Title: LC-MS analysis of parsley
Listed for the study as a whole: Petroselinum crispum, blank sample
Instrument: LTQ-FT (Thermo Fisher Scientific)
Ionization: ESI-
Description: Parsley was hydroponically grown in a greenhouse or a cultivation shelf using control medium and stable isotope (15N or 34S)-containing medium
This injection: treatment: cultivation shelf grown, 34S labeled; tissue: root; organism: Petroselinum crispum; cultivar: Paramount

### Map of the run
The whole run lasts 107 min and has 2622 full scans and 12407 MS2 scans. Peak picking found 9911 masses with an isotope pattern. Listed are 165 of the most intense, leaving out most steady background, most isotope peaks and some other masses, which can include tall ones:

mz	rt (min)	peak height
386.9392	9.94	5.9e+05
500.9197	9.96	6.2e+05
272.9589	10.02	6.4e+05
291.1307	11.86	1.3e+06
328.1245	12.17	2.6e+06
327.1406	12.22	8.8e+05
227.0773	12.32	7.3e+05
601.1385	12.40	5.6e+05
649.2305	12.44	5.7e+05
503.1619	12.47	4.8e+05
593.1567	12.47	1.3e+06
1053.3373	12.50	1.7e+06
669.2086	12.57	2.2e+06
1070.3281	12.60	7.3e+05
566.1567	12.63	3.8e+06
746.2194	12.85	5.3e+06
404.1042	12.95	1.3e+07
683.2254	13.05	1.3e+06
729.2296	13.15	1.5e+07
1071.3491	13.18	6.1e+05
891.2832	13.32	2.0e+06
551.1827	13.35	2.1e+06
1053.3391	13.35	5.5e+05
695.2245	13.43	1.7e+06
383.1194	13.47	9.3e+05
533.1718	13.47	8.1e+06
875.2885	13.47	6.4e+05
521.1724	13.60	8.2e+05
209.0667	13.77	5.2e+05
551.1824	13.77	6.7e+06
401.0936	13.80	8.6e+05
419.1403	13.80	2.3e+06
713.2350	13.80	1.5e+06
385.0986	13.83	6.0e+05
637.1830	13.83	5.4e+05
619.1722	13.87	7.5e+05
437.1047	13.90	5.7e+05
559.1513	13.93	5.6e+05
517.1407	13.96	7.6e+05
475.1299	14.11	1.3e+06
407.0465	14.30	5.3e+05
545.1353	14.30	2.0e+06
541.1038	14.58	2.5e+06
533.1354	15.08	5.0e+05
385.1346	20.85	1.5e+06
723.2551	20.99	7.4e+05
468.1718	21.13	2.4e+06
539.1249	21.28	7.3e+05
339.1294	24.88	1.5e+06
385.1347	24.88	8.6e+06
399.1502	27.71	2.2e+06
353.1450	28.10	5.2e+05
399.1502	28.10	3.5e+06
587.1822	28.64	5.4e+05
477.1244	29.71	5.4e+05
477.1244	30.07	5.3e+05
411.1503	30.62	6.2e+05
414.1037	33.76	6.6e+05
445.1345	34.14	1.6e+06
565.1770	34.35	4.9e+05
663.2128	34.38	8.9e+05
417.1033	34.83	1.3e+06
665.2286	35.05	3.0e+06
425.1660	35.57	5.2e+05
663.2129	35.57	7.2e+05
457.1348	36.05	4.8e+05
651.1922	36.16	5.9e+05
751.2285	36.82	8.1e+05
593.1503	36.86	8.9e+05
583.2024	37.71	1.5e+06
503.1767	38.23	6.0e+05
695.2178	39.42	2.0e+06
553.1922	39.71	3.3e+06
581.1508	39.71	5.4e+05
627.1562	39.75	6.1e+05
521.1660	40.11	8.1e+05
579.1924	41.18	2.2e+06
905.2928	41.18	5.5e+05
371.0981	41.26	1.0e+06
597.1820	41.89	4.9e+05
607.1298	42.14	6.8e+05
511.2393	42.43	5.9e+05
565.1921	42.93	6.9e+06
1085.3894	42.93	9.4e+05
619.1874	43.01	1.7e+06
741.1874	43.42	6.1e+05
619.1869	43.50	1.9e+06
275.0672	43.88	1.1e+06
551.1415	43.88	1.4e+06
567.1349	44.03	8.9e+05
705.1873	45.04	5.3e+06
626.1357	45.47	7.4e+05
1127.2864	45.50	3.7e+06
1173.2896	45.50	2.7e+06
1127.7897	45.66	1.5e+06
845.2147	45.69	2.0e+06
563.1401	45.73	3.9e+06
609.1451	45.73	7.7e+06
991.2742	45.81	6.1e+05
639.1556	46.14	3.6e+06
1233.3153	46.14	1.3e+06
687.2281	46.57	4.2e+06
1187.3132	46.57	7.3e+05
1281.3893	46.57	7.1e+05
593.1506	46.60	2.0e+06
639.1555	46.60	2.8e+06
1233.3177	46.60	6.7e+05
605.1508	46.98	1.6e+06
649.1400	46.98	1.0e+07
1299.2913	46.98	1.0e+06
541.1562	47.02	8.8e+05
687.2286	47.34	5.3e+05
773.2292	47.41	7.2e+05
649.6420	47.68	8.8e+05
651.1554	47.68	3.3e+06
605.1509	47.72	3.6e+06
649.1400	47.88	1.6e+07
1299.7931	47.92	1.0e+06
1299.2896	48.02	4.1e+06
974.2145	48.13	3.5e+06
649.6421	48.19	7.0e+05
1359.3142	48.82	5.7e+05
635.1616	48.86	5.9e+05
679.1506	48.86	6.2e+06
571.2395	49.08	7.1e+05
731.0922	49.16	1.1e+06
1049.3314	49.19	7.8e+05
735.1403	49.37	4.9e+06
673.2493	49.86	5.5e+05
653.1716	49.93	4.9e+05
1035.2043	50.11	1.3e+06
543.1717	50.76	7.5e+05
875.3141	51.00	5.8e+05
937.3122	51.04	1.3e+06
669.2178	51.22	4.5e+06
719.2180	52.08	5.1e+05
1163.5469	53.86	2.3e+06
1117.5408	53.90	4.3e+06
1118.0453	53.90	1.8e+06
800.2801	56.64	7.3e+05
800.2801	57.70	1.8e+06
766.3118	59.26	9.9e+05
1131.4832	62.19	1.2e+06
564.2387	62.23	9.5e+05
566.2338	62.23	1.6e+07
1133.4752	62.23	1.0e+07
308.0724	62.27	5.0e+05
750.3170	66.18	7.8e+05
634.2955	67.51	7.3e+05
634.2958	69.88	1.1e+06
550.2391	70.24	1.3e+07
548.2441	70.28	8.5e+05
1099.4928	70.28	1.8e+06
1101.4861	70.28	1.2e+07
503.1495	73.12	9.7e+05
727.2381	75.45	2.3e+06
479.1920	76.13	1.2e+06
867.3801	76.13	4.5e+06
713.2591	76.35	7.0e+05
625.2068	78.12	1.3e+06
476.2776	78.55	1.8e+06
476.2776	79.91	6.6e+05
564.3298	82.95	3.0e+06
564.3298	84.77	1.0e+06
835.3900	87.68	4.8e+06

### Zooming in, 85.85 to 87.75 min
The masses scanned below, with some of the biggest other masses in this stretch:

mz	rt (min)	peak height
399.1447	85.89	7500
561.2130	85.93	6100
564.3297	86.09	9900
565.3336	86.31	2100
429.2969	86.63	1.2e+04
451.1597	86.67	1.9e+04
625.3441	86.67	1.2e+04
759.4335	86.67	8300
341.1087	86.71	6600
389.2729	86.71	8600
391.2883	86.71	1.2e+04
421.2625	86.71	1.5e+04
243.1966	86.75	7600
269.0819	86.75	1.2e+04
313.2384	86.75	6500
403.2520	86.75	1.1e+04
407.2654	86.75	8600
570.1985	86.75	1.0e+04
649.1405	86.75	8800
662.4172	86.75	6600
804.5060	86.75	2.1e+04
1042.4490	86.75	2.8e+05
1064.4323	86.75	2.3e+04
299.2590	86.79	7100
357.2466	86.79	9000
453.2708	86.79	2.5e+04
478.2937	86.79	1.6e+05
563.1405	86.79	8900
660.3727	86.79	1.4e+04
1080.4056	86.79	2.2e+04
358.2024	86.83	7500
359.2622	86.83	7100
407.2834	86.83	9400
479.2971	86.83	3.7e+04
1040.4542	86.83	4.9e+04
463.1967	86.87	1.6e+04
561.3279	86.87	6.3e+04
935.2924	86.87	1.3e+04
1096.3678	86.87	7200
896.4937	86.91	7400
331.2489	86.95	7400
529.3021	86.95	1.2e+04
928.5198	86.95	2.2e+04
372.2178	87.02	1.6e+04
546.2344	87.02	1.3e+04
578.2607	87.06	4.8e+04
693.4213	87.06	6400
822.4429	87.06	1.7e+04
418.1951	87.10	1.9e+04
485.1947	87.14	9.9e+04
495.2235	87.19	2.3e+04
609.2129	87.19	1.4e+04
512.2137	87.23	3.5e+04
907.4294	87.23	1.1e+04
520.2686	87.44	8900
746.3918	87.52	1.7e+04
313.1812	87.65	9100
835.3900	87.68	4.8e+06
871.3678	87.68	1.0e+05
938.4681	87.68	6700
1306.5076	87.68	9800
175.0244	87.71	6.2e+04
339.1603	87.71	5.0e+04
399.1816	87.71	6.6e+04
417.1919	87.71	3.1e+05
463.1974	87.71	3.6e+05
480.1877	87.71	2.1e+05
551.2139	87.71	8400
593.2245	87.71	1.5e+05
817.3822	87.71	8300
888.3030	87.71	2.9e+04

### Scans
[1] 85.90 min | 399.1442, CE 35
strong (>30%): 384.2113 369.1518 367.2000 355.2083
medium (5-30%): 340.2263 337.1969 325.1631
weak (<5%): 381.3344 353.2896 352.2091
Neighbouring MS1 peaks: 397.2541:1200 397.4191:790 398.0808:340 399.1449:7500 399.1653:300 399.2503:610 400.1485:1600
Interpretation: Best ion formula, uncertain: C22H23O7-. A better scan would help confirm this. Some main peaks are unassigned, so the spectrum may be mixed.

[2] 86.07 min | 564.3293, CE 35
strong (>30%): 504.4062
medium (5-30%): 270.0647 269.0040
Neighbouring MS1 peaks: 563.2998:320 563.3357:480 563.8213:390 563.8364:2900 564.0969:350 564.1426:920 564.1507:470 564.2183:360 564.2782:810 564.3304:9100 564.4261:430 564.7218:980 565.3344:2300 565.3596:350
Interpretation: Best ion formula, uncertain: C27H51NO9P-. A better scan would help confirm this. Some main peaks are unassigned, so the spectrum may be mixed.

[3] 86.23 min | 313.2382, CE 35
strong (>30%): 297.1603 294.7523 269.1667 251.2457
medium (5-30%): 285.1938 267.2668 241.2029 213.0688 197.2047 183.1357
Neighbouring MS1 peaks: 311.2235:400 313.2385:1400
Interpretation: Best ion formula, uncertain: C18H33O4-. Some main peaks are unassigned, so the spectrum may be mixed.

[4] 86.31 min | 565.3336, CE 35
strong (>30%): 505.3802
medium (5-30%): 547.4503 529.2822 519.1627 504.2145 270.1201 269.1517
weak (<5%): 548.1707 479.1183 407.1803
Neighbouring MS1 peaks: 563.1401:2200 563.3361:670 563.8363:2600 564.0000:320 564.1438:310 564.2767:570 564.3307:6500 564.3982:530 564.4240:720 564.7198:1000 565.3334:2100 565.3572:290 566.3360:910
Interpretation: Best ion formula, uncertain: C27H51NO9P-. What was isolated is the M+1 isotope of that ion.

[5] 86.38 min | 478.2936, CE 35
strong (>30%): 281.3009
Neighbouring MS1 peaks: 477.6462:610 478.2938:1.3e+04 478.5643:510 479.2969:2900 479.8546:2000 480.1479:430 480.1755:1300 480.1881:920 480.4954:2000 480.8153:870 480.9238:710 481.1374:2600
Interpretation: Ion formula C23H45NO7P-; adduct and structure open. A better scan would help confirm this. Some main peaks are unassigned, so the spectrum may be mixed.

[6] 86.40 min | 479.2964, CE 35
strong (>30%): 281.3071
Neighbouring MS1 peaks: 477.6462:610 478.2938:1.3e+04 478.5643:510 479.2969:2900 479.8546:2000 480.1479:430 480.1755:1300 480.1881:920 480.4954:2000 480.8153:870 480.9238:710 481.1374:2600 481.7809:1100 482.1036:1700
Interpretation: Best ion formula, uncertain: C23H45NO7P-. What was isolated is the M+1 isotope of that ion.

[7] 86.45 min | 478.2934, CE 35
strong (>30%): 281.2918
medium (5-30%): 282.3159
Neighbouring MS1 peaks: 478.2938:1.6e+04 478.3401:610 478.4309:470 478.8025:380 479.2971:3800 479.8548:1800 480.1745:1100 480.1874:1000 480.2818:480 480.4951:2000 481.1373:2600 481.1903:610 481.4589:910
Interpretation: Ion formula C23H45NO7P-; adduct and structure open. A better scan would help confirm this.

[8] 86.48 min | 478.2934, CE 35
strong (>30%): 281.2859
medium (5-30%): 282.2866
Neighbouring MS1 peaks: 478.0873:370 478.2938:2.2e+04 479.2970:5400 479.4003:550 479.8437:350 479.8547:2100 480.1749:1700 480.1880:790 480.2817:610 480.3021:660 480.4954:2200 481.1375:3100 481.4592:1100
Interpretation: A weak lead: LPE 18:1, C23H46NO7P, [M-H]-. A better scan would help confirm this. (p = 0.52).
Peak assignments:
  281.2859 C19H37O-

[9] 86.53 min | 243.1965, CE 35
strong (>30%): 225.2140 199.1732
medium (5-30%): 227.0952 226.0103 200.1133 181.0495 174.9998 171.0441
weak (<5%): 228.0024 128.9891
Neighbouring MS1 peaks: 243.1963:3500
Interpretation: Best ion formula, uncertain: C14H27O3-. Some main peaks are unassigned, so the spectrum may be mixed.

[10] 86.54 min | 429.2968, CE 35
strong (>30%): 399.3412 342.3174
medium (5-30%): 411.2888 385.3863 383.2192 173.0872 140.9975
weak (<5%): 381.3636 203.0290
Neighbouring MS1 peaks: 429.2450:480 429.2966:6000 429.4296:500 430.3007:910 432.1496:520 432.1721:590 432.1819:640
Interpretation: Best ion formula, uncertain: C22H41N2O6-. A better scan would help confirm this. Some main peaks are unassigned, so the spectrum may be mixed.

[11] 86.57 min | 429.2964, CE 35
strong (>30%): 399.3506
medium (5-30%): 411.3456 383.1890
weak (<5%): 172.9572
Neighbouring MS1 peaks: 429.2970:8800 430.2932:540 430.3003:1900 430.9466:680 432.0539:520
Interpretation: Best ion formula, uncertain: C22H41N2O6-. A better scan would help confirm this. Some main peaks are unassigned, so the spectrum may be mixed.

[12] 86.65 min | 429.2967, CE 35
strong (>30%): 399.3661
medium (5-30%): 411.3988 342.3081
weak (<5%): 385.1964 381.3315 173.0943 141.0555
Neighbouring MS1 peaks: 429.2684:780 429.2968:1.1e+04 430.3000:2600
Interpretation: Best ion formula, uncertain: C22H41N2O6-. A better scan would help confirm this. Some main peaks are unassigned, so the spectrum may be mixed.

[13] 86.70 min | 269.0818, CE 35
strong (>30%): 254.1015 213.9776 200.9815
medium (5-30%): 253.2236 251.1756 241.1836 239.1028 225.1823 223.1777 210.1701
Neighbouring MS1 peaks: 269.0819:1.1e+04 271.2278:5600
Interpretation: Best ion formula, uncertain: C16H13O4-. Some main peaks are unassigned, so the spectrum may be mixed.

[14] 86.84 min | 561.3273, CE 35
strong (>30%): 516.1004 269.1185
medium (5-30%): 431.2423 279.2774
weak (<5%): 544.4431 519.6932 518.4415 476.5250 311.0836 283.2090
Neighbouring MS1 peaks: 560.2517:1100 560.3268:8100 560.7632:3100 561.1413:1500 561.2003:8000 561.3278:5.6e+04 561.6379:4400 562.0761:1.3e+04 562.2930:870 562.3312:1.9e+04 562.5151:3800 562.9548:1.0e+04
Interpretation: Best ion formula, uncertain: C28H49O11-. A better scan would help confirm this. (p = 0.73).
Peak assignments:
  431.2423 C25H35O6-
  269.1185 C17H17O3-
Structure candidates for C27H48O9 [M+HCOO]-, most likely first:
  CCC(C)(O)CCC(C)C1CC(O)C2(O)C1(C)CCC1C3(C)CCC(O)C(O)C3(O)C(O)C(O)C12O 7%
  CC(CO)C(O)CCC(C)C1CC(O)C2(O)C1(C)CCC1C3(C)CCC(O)C(O)C3(O)C(O)CC12O 3%
  something else 90%

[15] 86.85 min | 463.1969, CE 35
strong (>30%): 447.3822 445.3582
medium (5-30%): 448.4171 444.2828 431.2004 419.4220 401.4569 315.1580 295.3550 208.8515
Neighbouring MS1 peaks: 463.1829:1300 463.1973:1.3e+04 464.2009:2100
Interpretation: Best ion formula, uncertain: C24H31O9-. This ion alone may not settle the call. Some main peaks are unassigned, so the spectrum may be mixed.

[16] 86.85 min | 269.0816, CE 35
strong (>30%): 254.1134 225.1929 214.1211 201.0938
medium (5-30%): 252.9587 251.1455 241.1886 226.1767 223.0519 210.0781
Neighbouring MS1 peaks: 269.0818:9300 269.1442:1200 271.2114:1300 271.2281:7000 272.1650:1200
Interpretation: Best ion formula, uncertain: C16H13O4-. Some main peaks are unassigned, so the spectrum may be mixed.

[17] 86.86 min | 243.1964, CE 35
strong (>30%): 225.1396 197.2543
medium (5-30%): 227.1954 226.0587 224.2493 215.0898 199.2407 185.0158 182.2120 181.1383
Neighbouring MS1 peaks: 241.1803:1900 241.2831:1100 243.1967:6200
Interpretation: Best ion formula, uncertain: C14H27O3-. Some main peaks are unassigned, so the spectrum may be mixed.

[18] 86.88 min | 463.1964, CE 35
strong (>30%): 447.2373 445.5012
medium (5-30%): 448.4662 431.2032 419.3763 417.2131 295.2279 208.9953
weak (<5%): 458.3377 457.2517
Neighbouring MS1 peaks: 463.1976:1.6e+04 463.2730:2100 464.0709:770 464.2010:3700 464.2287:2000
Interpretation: Best ion formula, uncertain: C24H31O9-. This ion alone may not settle the call. Some main peaks are unassigned, so the spectrum may be mixed.

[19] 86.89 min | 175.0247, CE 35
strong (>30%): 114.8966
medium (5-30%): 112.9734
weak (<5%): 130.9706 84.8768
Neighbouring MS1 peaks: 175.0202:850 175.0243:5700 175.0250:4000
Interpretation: Best ion formula, uncertain: C6H7O6-. A better scan would help confirm this. Some main peaks are unassigned, so the spectrum may be mixed.

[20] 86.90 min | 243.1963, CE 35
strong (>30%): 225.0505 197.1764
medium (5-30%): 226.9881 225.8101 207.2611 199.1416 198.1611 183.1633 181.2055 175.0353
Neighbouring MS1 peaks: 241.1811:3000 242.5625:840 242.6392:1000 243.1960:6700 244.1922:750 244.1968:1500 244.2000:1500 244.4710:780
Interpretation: Best ion formula, uncertain: C14H27O3-. Some main peaks are unassigned, so the spectrum may be mixed.

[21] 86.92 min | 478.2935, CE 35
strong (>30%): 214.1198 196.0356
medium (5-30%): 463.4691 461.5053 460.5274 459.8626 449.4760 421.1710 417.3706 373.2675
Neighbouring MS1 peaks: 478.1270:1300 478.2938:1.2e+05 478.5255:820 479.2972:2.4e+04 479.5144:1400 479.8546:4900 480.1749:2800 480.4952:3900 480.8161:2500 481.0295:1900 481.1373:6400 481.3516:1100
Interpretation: Best ion formula, uncertain: C23H45NO7P-. Some main peaks are unassigned, so the spectrum may be mixed.

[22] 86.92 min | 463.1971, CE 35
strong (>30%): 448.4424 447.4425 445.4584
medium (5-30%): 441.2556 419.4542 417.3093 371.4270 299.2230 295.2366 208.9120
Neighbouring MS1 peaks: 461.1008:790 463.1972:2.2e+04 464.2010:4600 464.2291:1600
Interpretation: Best ion formula, uncertain: C24H31O9-. This ion alone may not settle the call. Some main peaks are unassigned, so the spectrum may be mixed.

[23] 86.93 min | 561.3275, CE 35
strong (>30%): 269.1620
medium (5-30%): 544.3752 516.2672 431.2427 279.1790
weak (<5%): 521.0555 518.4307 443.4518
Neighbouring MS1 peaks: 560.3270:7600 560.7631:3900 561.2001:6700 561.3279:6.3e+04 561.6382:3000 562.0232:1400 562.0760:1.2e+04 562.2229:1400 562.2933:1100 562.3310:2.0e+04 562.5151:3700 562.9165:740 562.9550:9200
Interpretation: Best ion formula, uncertain: C28H49O11-. A better scan would help confirm this.

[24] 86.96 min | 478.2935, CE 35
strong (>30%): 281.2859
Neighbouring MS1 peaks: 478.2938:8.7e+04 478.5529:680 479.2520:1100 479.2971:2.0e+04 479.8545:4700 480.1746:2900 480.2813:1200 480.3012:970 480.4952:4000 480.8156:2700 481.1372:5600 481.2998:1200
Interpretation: Probably LPE 18:1, C23H46NO7P, as [M-H]-. A better scan would help confirm this. (p = 0.72).
Peak assignments:
  281.2859 C19H37O-

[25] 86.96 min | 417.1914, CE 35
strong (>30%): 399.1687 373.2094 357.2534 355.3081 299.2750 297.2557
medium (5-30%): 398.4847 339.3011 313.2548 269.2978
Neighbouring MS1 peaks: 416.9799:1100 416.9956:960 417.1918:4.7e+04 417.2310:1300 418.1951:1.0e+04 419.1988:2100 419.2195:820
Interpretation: Elutes with scan 22, and the two masses fit one molecule, C23H30O7, as [M+HCOO]- there and [M-H]- here. The ion is then C23H29O7-.

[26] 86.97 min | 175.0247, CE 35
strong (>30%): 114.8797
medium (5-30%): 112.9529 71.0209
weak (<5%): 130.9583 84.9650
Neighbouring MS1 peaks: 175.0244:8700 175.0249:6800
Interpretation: Best ion formula, uncertain: C6H7O6-. A better scan would help confirm this. Some main peaks are unassigned, so the spectrum may be mixed.

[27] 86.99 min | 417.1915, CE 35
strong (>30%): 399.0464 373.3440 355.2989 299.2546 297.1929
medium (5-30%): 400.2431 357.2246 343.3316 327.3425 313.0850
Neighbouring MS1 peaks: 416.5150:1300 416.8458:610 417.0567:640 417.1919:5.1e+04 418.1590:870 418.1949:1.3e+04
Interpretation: Elutes with scan 22, and together they fit one molecule, C23H30O7, as [M+HCOO]- there and [M-H]- here. So this ion is probably C23H29O7-.

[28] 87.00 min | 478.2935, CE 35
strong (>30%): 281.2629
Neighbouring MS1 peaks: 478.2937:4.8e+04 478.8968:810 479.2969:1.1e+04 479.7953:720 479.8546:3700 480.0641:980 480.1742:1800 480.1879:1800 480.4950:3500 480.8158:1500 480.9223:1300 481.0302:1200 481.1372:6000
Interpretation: Best ion formula, uncertain: C23H45NO7P-. A better scan would help confirm this.

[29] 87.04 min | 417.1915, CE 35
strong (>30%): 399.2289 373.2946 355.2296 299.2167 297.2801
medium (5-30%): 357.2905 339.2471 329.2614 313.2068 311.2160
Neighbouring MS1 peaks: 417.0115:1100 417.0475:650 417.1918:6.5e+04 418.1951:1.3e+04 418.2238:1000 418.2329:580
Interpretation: Appears at about the same time as scan 22, and together they fit one molecule, C23H30O7, as [M+HCOO]- there and [M-H]- here. So this ion is probably C23H29O7-.

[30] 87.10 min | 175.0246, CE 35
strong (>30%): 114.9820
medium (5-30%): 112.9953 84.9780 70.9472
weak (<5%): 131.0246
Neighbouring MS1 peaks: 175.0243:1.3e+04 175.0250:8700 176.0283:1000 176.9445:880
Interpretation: Best ion formula, uncertain: C6H7O6-. A better scan would help confirm this. Some main peaks are unassigned, so the spectrum may be mixed.

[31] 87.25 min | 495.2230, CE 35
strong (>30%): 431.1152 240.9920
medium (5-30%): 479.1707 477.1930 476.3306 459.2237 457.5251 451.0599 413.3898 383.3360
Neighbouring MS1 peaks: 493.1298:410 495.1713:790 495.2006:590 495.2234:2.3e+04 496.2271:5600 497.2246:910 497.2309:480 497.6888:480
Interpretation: Best ion formula, uncertain: C25H35O10-. Some main peaks are unassigned, so the spectrum may be mixed.

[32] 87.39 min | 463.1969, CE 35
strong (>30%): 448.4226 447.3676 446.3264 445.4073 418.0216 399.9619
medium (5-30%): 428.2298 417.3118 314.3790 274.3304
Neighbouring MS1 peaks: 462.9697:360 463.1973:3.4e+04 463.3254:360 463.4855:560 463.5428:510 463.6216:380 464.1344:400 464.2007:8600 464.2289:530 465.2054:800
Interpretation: Best ion formula, uncertain: C24H31O9-. Some main peaks are unassigned, so the spectrum may be mixed.

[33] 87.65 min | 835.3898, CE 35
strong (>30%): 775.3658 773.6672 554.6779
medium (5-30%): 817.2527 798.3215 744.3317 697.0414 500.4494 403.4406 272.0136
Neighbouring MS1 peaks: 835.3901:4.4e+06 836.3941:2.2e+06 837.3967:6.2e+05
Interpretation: Best ion formula, uncertain: C46H59O14-. Some main peaks are unassigned, so the spectrum may be mixed.

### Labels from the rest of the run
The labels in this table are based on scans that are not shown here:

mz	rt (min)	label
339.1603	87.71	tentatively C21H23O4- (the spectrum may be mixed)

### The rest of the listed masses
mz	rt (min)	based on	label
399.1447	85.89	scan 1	tentatively C22H23O7- (the spectrum may be mixed)
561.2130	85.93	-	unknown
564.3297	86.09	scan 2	tentatively C27H51NO9P- (the spectrum may be mixed)
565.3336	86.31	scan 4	perhaps an isotope peak of C27H51NO9P-
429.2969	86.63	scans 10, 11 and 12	tentatively C22H41N2O6- (the spectrum may be mixed)
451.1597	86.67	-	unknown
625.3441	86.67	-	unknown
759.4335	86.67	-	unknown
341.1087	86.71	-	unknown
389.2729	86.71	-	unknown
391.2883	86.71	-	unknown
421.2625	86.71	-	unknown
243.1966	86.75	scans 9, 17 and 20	tentatively C14H27O3- (the spectrum may be mixed)
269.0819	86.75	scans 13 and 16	tentatively C16H13O4- (the spectrum may be mixed)
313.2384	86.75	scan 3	tentatively C18H33O4- (the spectrum may be mixed)
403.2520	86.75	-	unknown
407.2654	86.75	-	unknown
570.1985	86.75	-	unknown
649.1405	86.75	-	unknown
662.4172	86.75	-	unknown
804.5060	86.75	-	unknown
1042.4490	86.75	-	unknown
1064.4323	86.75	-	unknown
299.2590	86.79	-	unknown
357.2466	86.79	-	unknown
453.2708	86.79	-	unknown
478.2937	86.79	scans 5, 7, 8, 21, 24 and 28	likely LPE 18:1, C23H46NO7P [M-H]-
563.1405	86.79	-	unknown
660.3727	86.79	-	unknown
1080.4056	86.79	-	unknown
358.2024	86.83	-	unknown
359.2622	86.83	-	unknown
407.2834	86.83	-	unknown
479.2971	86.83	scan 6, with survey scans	probably an isotope peak of 478.2937
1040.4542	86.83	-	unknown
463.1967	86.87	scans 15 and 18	tentatively C24H31O9- (the spectrum may be mixed)
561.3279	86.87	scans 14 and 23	tentatively C28H49O11-
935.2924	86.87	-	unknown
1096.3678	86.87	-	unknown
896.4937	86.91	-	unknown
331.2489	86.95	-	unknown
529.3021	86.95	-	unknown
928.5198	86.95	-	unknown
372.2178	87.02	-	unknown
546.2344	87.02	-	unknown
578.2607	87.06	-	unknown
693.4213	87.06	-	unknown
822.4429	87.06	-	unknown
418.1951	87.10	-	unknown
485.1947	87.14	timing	probably [M+Cl]- of the molecule that gives 495.2235 (tentatively C24H34O8)
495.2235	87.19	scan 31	tentatively C25H35O10- (the spectrum may be mixed), which with 485.1947 and 512.2137 fits [M+HCOO]- of C24H34O8
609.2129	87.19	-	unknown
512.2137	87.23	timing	probably [M+NO3]- of the molecule that gives 495.2235 (tentatively C24H34O8)
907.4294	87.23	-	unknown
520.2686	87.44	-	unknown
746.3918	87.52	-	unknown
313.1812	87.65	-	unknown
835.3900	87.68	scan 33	tentatively C46H59O14- (the spectrum may be mixed)
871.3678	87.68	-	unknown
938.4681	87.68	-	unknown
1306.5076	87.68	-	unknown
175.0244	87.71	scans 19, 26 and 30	tentatively C6H7O6- (the spectrum may be mixed)
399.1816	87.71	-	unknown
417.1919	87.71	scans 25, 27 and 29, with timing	probably [M-H]- of the molecule that gives 463.1974 (tentatively C23H30O7)
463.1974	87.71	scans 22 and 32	tentatively C24H31O9- (the spectrum may be mixed), which with 417.1919 and 480.1877 fits [M+HCOO]- of C23H30O7
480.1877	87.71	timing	probably [M+NO3]- of the molecule that gives 463.1974 (tentatively C23H30O7)
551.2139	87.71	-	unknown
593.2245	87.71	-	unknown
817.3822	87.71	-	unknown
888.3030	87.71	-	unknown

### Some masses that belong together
- At 87.19 min, 3 masses probably come from one molecule, C24H34O8: 495.2235 [M+HCOO]-, 485.1947 [M+Cl]- and 512.2137 [M+NO3]-.
- At 87.71 min, 3 masses probably come from one molecule, C23H30O7: 463.1974 [M+HCOO]-, 417.1919 [M-H]- and 480.1877 [M+NO3]-.